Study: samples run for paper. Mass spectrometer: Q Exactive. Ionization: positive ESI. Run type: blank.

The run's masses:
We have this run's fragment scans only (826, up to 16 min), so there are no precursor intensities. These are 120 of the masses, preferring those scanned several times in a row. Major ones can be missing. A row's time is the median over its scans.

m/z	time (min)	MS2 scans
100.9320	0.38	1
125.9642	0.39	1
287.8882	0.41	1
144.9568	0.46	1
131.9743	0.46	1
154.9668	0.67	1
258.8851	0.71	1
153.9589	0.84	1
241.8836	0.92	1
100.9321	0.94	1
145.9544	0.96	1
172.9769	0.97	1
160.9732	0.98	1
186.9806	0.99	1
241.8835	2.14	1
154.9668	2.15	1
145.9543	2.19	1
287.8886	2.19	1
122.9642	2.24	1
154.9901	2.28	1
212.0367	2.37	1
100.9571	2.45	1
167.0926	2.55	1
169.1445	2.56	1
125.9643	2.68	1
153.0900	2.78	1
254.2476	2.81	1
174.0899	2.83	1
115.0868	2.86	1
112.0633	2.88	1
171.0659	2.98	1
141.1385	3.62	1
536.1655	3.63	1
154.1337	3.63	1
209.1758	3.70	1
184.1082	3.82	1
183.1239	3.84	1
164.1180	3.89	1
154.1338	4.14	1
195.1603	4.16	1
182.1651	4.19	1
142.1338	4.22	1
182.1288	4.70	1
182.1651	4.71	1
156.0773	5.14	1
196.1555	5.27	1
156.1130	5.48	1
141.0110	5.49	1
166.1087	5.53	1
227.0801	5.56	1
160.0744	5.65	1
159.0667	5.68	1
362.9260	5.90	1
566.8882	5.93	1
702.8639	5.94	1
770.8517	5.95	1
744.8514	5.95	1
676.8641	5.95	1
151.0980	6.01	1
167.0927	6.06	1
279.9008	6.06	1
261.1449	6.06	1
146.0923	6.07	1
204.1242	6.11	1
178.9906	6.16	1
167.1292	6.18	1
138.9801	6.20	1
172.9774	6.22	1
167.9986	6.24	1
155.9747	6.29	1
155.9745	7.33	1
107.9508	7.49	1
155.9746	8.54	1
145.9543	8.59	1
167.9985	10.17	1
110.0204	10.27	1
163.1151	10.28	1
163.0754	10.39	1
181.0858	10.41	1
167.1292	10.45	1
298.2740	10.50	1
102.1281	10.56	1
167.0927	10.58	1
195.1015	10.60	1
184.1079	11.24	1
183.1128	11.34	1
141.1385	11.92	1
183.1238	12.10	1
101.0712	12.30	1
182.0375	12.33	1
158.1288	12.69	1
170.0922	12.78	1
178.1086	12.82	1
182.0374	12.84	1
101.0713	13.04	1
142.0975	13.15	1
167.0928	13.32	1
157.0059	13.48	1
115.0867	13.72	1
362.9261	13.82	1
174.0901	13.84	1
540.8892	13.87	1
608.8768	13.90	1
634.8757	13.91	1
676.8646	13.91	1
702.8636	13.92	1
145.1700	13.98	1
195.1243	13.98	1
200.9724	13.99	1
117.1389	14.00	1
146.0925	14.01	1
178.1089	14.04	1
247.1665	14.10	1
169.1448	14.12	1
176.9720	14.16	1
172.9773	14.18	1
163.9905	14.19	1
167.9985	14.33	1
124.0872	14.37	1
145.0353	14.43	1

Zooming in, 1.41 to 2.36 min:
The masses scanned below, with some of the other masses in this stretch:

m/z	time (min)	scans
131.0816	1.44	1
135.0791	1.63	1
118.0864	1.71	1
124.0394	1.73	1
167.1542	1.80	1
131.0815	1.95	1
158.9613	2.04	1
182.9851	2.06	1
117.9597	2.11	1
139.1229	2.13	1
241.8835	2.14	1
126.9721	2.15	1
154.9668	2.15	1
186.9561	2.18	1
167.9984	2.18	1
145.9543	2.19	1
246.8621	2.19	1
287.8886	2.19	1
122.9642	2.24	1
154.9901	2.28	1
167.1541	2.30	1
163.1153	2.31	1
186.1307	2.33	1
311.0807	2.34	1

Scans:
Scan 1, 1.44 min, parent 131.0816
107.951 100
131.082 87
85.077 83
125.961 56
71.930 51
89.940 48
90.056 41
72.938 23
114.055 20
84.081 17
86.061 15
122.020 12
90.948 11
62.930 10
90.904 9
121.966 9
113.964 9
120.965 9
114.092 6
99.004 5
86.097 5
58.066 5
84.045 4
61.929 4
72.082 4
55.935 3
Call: Ion formula probably C5H11N2O2+.

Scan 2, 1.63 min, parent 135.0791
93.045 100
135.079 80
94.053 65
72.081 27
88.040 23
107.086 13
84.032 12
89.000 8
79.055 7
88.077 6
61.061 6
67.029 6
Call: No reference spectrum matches. No formula scored well. Small ions: 88.077 C4H10NO+, 79.055 C6H7+, 72.081 C4H10N+, 67.029 C3H3N2+.

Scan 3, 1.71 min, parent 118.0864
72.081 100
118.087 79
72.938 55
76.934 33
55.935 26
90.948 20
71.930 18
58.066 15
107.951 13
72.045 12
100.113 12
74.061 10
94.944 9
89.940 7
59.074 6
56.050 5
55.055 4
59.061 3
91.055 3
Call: The ion is C5H12NO2+.

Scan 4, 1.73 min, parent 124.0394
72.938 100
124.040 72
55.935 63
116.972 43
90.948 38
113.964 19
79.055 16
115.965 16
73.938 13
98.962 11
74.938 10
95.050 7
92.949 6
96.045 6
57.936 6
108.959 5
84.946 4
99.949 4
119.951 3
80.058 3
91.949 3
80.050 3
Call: Reads as inorganic or metal-containing ion.

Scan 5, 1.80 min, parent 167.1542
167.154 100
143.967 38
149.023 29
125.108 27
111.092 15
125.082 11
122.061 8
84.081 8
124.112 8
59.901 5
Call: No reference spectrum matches. No formula scored well. Precursor loses C3H6 to 125.108, C4H8 to 111.092. Small ions: 84.081 C5H10N+.

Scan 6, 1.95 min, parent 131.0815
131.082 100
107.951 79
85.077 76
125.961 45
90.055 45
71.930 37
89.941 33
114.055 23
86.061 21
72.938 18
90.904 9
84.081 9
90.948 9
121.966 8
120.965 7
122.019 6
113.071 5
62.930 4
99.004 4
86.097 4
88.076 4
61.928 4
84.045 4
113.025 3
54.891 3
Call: Ion formula probably C5H11N2O2+.

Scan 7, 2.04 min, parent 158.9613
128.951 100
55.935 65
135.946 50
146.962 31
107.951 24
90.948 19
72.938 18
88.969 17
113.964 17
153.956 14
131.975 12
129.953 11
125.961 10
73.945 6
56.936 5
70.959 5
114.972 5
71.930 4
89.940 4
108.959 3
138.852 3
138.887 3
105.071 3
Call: Reads as salt cluster ion.

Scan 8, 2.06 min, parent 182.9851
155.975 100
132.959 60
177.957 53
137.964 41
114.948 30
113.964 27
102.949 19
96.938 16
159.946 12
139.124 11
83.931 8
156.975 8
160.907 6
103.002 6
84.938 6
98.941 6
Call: Reads as inorganic or metal-containing ion.

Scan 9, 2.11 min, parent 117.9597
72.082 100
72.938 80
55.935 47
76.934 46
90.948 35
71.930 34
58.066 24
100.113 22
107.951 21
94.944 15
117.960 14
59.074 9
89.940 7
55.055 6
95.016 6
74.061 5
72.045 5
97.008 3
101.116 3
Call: Reads as inorganic or metal-containing ion.

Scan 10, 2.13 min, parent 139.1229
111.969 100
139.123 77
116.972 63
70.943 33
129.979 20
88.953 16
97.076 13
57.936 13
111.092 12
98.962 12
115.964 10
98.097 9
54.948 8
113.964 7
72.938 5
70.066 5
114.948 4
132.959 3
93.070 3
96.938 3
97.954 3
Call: Ion formula probably C8H15N2+. This spectrum alone may not be enough to confirm it. Much of the strong signal is not assigned to this ion.

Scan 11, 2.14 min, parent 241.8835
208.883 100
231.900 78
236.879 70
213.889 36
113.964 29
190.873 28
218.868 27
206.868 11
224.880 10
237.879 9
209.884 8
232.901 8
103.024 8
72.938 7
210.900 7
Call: Reads as inorganic or metal-containing ion.

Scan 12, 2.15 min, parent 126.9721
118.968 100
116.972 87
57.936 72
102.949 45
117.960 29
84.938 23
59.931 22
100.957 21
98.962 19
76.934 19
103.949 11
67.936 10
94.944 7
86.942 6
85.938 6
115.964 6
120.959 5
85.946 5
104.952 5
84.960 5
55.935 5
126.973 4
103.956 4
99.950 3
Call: Reads as inorganic or metal-containing ion.

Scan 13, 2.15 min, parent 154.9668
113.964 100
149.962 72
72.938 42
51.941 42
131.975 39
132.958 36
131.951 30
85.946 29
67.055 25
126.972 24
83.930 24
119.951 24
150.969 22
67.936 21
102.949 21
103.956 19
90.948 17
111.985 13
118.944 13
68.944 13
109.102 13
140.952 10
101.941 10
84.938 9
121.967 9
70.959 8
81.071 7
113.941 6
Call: Reads as inorganic or metal-containing ion.

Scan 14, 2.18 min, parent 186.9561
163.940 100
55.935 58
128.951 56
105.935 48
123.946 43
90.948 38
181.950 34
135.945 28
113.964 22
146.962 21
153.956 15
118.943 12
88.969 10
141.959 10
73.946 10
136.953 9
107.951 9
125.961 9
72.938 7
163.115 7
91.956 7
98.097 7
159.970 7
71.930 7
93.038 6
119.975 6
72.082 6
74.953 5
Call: Reads as inorganic or metal-containing ion.

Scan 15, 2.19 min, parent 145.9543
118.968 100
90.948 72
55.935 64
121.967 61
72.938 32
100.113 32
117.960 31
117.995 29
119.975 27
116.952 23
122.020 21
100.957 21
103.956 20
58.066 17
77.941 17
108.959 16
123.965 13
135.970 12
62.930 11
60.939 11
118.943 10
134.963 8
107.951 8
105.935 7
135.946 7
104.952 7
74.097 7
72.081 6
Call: Reads as inorganic or metal-containing ion.

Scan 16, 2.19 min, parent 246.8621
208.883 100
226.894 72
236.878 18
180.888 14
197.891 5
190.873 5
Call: Reads as inorganic or metal-containing ion.

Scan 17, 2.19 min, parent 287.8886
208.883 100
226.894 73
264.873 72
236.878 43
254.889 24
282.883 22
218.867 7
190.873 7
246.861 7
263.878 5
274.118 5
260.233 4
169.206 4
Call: Reads as inorganic or metal-containing ion.

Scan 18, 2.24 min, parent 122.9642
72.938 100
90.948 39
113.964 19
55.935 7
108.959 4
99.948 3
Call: Reads as inorganic or metal-containing ion.

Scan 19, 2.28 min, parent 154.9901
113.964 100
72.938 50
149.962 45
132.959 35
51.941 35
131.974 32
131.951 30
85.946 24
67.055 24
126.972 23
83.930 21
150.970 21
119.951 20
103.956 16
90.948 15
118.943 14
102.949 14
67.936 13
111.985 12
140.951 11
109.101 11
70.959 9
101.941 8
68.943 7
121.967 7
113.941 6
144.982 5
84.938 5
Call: Reads as inorganic or metal-containing ion.

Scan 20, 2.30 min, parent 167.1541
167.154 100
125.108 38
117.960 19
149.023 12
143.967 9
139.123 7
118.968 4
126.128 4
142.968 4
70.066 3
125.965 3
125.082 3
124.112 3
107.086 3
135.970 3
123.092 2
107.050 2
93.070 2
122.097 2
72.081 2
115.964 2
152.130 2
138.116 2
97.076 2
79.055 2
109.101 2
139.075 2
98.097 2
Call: Ion formula probably C10H19N2+.
Annotated peaks: 70.066 = C4H8N+ loss of C6H11N; 72.081 = C4H10N+ loss of C6H9N; 79.055 = C6H7+ loss of C4H12N2; 93.070 = C7H9+ loss of C3H10N2; 97.076 = C5H9N2+ loss of C5H10; 98.097 = C6H12N+ loss of C4H7N; 107.086 = C8H11+ loss of C2H8N2; 109.101 = C8H13+ loss of C2H6N2; 122.097 = C8H12N+ loss of C2H7N; 123.092 = C7H11N2+ loss of C3H8; 124.112 = C8H14N+ loss of C2H5N; 125.108 = C7H13N2+ loss of C3H6; 126.128 = C8H16N+ loss of C2H3N; 139.123 = C8H15N2+ loss of C2H4; 167.154 = C10H19N2+ (precursor)

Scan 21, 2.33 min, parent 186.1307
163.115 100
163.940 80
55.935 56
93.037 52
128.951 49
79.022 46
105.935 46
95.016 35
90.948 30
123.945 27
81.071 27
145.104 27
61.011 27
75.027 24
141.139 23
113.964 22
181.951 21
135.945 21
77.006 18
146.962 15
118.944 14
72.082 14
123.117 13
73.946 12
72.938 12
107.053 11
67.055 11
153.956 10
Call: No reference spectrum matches. No formula scored well. Small ions: 72.082 C4H10N+.

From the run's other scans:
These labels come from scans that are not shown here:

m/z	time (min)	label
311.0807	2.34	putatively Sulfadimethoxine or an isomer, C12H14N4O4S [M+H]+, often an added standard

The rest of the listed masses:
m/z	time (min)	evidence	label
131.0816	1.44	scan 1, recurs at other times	tentatively C5H11N2O2+ (perhaps background, or a peak's tail)
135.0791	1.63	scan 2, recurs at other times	no label (perhaps background, or a peak's tail)
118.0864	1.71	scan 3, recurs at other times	probably C5H12NO2+ (perhaps background, or a peak's tail)
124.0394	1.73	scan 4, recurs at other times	probably an inorganic or metal-containing ion (perhaps background, or a peak's tail)
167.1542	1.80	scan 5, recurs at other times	no label (perhaps background, or a peak's tail)
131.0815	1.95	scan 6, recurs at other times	tentatively C5H11N2O2+ (perhaps background, or a peak's tail)
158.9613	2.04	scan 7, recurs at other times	probably a salt cluster ion (perhaps background, or a peak's tail)
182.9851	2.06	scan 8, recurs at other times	probably an inorganic or metal-containing ion (perhaps background, or a peak's tail)
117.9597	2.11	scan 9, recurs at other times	probably an inorganic or metal-containing ion (perhaps background, or a peak's tail)
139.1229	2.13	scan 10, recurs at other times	tentatively C8H15N2+ (the spectrum may be mixed) (perhaps background, or a peak's tail)
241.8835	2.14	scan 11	probably an inorganic or metal-containing ion
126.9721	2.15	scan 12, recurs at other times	probably an inorganic or metal-containing ion (perhaps background, or a peak's tail)
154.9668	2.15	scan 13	probably an inorganic or metal-containing ion
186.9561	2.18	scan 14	probably an inorganic or metal-containing ion
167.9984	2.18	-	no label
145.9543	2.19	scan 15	probably an inorganic or metal-containing ion
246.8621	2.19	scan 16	probably an inorganic or metal-containing ion
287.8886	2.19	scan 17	probably an inorganic or metal-containing ion
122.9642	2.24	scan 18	probably an inorganic or metal-containing ion
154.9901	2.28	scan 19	probably an inorganic or metal-containing ion
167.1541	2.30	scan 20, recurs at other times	tentatively C10H19N2+ (perhaps background, or a peak's tail)
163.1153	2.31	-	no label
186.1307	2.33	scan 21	no label